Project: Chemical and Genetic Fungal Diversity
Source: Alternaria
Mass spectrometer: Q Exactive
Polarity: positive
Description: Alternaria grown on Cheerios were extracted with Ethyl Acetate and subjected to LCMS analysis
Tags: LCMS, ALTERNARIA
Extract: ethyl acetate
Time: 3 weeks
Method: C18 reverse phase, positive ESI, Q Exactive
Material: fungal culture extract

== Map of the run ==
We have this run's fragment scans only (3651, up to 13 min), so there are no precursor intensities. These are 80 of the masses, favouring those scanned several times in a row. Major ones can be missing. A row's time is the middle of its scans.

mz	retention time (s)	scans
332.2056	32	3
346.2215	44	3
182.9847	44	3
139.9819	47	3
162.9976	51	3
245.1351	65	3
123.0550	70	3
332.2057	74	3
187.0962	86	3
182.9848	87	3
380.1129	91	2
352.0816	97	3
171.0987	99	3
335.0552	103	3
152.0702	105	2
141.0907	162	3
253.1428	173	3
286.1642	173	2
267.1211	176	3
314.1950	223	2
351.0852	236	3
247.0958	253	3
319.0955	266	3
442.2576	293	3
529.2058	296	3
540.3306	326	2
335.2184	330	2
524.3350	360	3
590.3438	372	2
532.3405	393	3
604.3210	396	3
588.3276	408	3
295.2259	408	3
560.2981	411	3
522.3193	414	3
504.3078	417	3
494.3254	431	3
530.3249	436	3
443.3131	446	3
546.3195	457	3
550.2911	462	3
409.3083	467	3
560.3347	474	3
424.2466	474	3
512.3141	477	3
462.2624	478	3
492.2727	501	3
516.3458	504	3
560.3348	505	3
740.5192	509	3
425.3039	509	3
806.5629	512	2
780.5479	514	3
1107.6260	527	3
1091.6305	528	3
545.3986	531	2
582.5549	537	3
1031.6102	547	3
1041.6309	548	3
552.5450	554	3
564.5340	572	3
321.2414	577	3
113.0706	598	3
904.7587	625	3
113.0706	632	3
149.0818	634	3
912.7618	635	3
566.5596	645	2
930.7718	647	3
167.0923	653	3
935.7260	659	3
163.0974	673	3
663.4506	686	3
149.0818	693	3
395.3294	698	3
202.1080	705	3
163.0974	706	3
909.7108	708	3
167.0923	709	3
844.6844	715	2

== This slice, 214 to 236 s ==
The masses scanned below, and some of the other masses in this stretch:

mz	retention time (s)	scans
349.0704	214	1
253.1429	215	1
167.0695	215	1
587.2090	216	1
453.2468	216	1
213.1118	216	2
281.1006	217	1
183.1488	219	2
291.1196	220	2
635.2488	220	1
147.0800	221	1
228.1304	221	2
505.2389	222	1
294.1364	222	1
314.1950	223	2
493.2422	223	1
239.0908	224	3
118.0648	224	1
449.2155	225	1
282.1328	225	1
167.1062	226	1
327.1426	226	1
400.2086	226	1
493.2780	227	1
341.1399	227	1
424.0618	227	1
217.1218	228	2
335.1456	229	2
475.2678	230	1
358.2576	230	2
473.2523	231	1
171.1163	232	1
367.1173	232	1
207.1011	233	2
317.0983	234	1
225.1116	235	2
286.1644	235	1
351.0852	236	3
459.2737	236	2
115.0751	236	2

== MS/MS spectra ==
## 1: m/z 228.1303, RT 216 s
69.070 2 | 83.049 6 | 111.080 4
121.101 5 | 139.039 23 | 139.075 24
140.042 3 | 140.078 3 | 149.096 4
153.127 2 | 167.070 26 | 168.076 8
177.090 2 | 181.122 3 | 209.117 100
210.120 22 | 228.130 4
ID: Ion C12H19O4+, likely [M+H]+ of C12H18O4; structure open. What was isolated is the M+1 isotope of that ion. Confidence 0.93.

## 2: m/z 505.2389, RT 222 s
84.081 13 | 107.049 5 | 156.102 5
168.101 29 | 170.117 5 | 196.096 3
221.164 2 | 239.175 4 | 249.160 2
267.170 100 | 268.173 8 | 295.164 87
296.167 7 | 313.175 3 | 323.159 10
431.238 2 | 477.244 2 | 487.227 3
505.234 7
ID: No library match. Candidate ion formulas, none certain: C23H41N2O6S2+, score 0.12. Small ions: 170.117 C9H16NO2+, 156.102 C8H14NO2+, 84.081 C5H10N+.

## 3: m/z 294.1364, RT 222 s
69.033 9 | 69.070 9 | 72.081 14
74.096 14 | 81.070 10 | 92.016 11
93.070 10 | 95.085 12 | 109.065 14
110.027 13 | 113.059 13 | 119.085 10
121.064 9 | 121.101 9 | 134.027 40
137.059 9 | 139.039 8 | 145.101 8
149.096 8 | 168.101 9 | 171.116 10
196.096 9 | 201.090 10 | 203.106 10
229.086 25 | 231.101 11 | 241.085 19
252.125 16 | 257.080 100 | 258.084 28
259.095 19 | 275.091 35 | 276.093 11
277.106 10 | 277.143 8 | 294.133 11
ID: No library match. No confident formula. Neutral losses: C2H2O to 252.125. Small ions: 171.116 C13H15+, 149.096 C10H13O+, 145.101 C11H13+, 121.064 C8H9O+, 119.085 C9H11+, 113.059 C6H9O2+, 109.065 C7H9O+, 95.085 C7H11+, 93.070 C7H9+, 81.070 C6H9+, 74.096 C4H12N+, 72.081 C4H10N+, 69.070 C5H9+, 69.033 C4H5O+.

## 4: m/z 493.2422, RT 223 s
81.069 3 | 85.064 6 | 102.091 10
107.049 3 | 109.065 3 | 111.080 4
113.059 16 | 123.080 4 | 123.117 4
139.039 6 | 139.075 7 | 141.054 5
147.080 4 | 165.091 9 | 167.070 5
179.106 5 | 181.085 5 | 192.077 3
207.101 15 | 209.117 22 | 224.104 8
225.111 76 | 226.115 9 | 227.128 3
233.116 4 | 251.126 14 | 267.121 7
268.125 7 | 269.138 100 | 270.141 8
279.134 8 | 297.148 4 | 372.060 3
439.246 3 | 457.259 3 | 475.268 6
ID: Ion formula probably C26H37O9+. Confidence 0.81.
Fragment ions:
  269.138 = C14H21O5+
  267.121 = C14H19O5+
  251.126 = C14H19O4+
  225.111 = C12H17O4+
  209.117 = C12H17O3+
  207.101 = C12H15O3+
  181.085 = C10H13O3+
  179.106 = C11H15O2+
  167.070 = C9H11O3+
  165.091 = C10H13O2+
  141.054 = C7H9O3+
  139.075 = C8H11O2+
  139.039 = C7H7O3+
  123.117 = C9H15+
  113.059 = C6H9O2+
  85.064 = C5H9O+

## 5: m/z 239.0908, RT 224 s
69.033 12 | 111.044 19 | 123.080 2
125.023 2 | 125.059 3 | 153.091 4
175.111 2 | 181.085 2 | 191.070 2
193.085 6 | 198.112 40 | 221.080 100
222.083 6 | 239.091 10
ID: Ion C12H15O5+, likely [M+H]+ of C12H14O5; structure open. Confidence 0.97.
Ranked candidates for C12H14O5 [M+H]+:
  Radicinol, CC=Cc1cc2c(c(=O)o1)C(O)C(O)C(C)O2 (0.20)
  CC=Cc1cc2c(c(=O)o1)C(O)C(C(C)O)O2 (0.13)
  none of these (0.67)
Fragment ions:
  239.091 = C12H15O5+ precursor
  221.080 = C12H13O4+ (H2O lost)
  193.085 = C11H13O3+ (CH2O2 lost)
  153.091 = C9H13O2+ (C3H2O3 lost)
  111.044 = C6H7O2+ (C6H8O3 lost)
  69.033 = C4H5O+ (C8H10O4 lost)

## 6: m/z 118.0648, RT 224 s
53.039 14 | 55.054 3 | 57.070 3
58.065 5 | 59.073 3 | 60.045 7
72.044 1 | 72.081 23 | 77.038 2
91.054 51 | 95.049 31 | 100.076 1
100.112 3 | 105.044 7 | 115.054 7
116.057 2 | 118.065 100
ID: Ion formula C8H8N+; adduct and structure open.

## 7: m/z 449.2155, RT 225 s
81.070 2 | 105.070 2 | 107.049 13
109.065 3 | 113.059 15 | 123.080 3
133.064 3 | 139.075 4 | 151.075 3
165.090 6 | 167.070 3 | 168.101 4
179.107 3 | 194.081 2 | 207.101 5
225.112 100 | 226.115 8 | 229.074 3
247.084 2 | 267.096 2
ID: Ion formula C24H33O8+; adduct and structure open. Confidence 0.99.
Fragment ions:
  225.112 = C12H17O4+
  207.101 = C12H15O3+
  165.090 = C10H13O2+
  113.059 = C6H9O2+
  107.049 = C7H7O+

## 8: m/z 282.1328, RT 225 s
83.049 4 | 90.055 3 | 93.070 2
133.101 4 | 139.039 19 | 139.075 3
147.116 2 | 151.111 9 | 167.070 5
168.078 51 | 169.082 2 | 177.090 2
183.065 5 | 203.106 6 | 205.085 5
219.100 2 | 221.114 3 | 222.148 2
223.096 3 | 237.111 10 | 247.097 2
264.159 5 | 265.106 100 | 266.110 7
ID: Ion C14H20NO5+, likely [M+NH4]+ of C14H16O5; structure open. Confidence 0.97.
Ranked candidates for C14H16O5 [M+NH4]+:
  COc1cc(C(C)C2OC(=O)C=C2C)oc(=O)c1C (0.48)
  Infectopyrone, COc1cc(C(C)=CC(C)=CC(=O)O)oc(=O)c1C (0.03)
  none of these (0.49)
Fragment ions:
  265.106 = C14H17O5+ (NH3 lost)
  237.111 = C13H17O4+ (CH3NO lost)
  205.085 = C12H13O3+ (C2H7NO2 lost)
  203.106 = C13H15O2+ (CH5NO3 lost)
  183.065 = C9H11O4+ (C5H9NO lost)
  168.078 = C9H12O3+•
  167.070 = C9H11O3+ (C5H9NO2 lost)
  151.111 = C10H15O+ (C4H5NO4 lost)
  139.039 = C7H7O3+ (C7H13NO2 lost)

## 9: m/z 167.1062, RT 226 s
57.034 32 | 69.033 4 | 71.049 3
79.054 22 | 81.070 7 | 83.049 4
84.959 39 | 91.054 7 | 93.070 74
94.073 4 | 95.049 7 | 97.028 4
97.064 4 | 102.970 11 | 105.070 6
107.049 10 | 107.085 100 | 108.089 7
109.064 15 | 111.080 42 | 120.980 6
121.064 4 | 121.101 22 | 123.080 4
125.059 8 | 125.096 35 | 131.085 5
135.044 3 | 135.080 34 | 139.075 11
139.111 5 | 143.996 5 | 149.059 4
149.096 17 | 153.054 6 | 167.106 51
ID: Ion formula C10H15O2+; adduct and structure open. Confidence 1.00.
Fragment ions:
  167.106 = C10H15O2+ precursor
  149.096 = C10H13O+ (H2O lost)
  139.111 = C9H15O+ (CO lost)
  139.075 = C8H11O2+ (C2H4 lost)
  135.080 = C9H11O+ (CH4O lost)
  131.085 = C10H11+ (2 H2O lost)
  125.096 = C8H13O+ (C2H2O lost)
  125.059 = C7H9O2+ (C3H6 lost)
  123.080 = C8H11O+ (C2H4O lost)
  121.064 = C8H9O+ (C2H6O lost)
  111.080 = C7H11O+ (C3H4O lost)
  109.064 = C7H9O+ (C3H6O lost)
  107.085 = C8H11+ (C2H4O2 lost)
  107.049 = C7H7O+ (C3H8O lost)
  105.070 = C8H9+ (C2H6O2 lost)
  95.049 = C6H7O+ (C4H8O lost)
  93.070 = C7H9+ (C3H6O2 lost)
  91.054 = C7H7+ (C3H8O2 lost)
  81.070 = C6H9+ (C4H6O2 lost)
  79.054 = C6H7+ (C4H8O2 lost)
  57.034 = C3H5O+ (C7H10O lost)

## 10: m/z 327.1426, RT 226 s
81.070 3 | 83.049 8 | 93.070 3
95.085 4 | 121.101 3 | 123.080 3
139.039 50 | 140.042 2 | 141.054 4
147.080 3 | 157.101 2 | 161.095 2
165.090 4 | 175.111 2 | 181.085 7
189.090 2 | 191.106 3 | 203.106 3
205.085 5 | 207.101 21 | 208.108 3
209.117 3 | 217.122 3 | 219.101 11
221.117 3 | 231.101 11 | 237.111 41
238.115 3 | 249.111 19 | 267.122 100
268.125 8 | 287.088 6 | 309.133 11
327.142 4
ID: Ion C16H23O7+, likely [M+H]+ of C16H22O7; structure open. Confidence 0.96.
Fragment ions:
  327.142 = C16H23O7+ precursor
  309.133 = C16H21O6+ (H2O lost)
  267.122 = C14H19O5+ (C2H4O2 lost)
  249.111 = C14H17O4+ (C2H6O3 lost)
  237.111 = C13H17O4+ (C3H6O3 lost)
  231.101 = C14H15O3+
  219.101 = C13H15O3+ (C3H8O4 lost)
  207.101 = C12H15O3+ (C4H8O4 lost)
  205.085 = C12H13O3+ (C4H10O4 lost)
  181.085 = C10H13O3+ (C6H10O4 lost)
  139.039 = C7H7O3+ (C9H16O4 lost)
  95.085 = C7H11+
  83.049 = C5H7O+

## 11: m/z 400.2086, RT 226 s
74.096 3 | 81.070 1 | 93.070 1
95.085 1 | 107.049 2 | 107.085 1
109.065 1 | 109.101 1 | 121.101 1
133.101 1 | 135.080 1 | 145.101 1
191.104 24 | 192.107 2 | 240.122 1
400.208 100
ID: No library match. Candidate ion formulas, none certain: C21H31NNaO5+, score 0.12. Small ions: 135.080 C9H11O+, 107.049 C7H7O+, 74.096 C4H12N+.

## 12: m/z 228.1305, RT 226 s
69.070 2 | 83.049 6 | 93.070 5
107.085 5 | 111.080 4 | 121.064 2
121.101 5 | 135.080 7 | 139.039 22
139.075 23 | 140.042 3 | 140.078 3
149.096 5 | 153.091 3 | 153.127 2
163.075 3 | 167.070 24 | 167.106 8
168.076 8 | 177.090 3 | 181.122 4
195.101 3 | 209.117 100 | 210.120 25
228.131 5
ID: Ion C12H19O4+, likely [M+H]+ of C12H18O4; structure open. What was isolated is the M+1 isotope of that ion. Confidence 0.93.

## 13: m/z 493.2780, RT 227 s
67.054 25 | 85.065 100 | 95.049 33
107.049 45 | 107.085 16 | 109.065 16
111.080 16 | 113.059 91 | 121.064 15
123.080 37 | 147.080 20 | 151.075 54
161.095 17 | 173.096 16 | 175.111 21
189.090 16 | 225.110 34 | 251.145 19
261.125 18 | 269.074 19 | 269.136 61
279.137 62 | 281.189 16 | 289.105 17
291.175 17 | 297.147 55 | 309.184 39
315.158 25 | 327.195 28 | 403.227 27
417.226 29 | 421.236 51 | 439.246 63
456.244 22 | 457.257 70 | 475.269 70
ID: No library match. Candidate ion formulas, none certain: C28H37N4O4+, score 0.12. Neutral losses: H2O to 475.269, 2 H2O to 457.257, 3 H2O to 439.246. Small ions: 123.080 C8H11O+, 121.064 C8H9O+, 113.059 C6H9O2+, 111.080 C7H11O+, 109.065 C7H9O+, 107.085 C8H11+, 107.049 C7H7O+, 95.049 C6H7O+, 85.065 C5H9O+, 67.054 C5H7+.

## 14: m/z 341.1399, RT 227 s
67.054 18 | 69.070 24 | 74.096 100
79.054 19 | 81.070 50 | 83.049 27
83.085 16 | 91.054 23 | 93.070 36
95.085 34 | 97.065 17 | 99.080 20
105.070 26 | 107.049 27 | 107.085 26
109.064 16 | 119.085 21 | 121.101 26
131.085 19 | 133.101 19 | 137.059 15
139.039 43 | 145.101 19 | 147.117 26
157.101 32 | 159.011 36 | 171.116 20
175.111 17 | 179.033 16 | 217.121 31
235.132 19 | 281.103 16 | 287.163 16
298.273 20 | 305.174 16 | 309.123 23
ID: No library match. No confident formula. Small ions: 171.116 C13H15+, 157.101 C12H13+, 145.101 C11H13+, 139.039 C7H7O3+, 131.085 C10H11+, 119.085 C9H11+, 109.064 C7H9O+, 107.085 C8H11+, 107.049 C7H7O+, 105.070 C8H9+, 99.080 C6H11O+, 97.065 C6H9O+, 95.085 C7H11+, 93.070 C7H9+, 91.054 C7H7+, 83.085 C6H11+, 83.049 C5H7O+, 81.070 C6H9+, 79.054 C6H7+, 74.096 C4H12N+, 69.070 C5H9+, 67.054 C5H7+. Commonly read as 91.054 (benzyl or tropylium), though other structures fit.

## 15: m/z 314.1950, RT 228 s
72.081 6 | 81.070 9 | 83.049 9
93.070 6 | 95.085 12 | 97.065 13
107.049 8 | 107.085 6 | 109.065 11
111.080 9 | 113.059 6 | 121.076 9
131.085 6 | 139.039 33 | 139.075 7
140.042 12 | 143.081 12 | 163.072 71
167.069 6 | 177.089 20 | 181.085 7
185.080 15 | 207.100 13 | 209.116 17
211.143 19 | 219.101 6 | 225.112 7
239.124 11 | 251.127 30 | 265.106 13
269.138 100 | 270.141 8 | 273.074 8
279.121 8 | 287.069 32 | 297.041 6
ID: Ion formula probably C16H28NO5+. Confidence 0.57.
Fragment ions:
  269.138 = C14H21O5+ (C2H7N lost)
  251.127 = C14H19O4+
  225.112 = C12H17O4+ (C4H11NO lost)
  219.101 = C13H15O3+
  209.116 = C12H17O3+ (C4H11NO2 lost)
  185.080 = C9H13O4+ (C7H15NO lost)
  181.085 = C10H13O3+ (C6H15NO2 lost)
  167.069 = C9H11O3+ (C7H17NO2 lost)
  139.075 = C8H11O2+ (C8H17NO3 lost)
  139.039 = C7H7O3+ (C9H21NO2 lost)
  131.085 = C10H11+
  113.059 = C6H9O2+
  111.080 = C7H11O+
  109.065 = C7H9O+
  107.085 = C8H11+
  107.049 = C7H7O+
  97.065 = C6H9O+
  95.085 = C7H11+
  93.070 = C7H9+
  83.049 = C5H7O+
  81.070 = C6H9+
  72.081 = C4H10N+

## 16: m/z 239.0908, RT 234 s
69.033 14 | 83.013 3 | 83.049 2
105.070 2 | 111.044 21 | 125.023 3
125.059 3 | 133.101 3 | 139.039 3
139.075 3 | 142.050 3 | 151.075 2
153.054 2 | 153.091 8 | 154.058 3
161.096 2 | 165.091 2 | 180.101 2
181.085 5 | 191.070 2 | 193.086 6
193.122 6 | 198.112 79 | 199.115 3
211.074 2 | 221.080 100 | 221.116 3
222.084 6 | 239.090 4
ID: Ion C12H15O5+, likely [M+H]+ of C12H14O5; structure open. Confidence 0.97.
Ranked candidates for C12H14O5 [M+H]+:
  Radicinol, CC=Cc1cc2c(c(=O)o1)C(O)C(O)C(C)O2 (0.20)
  CC=Cc1cc2c(c(=O)o1)C(O)C(C(C)O)O2 (0.13)
  none of these (0.67)
Fragment ions:
  239.090 = C12H15O5+ precursor
  221.080 = C12H13O4+ (H2O lost)
  193.086 = C11H13O3+ (CH2O2 lost)
  181.085 = C10H13O3+ (C2H2O2 lost)
  153.091 = C9H13O2+ (C3H2O3 lost)
  111.044 = C6H7O2+ (C6H8O3 lost)
  69.033 = C4H5O+ (C8H10O4 lost)

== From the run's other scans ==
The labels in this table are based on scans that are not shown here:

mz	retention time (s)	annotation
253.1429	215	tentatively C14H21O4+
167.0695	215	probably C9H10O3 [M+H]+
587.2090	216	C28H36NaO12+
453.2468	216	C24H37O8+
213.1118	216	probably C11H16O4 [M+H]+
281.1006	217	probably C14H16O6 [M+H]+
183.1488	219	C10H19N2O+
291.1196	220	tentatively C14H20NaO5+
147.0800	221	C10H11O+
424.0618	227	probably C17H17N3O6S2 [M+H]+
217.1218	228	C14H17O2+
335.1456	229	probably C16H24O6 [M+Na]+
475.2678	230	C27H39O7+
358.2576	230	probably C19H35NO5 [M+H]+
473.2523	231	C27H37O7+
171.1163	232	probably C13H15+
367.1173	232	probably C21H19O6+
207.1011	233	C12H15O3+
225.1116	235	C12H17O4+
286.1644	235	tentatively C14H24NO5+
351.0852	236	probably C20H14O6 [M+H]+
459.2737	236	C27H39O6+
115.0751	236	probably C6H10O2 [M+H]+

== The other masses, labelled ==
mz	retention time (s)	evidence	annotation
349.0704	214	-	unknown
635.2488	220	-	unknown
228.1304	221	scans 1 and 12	perhaps an isotope peak of C12H19O4+
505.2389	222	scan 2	unknown
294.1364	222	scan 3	unknown
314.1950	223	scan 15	tentatively C16H28NO5+
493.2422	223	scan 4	tentatively C26H37O9+
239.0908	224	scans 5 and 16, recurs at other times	probably C12H14O5 [M+H]+ (perhaps background, or a peak's tail)
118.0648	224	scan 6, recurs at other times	probably C8H8N+ (perhaps background, or a peak's tail)
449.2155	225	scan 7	C24H33O8+
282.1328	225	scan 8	probably C14H16O5 [M+NH4]+
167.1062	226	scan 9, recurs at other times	C10H15O2+ (perhaps background, or a peak's tail)
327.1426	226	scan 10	probably C16H22O7 [M+H]+
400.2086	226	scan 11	unknown
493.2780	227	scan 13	unknown
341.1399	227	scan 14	unknown
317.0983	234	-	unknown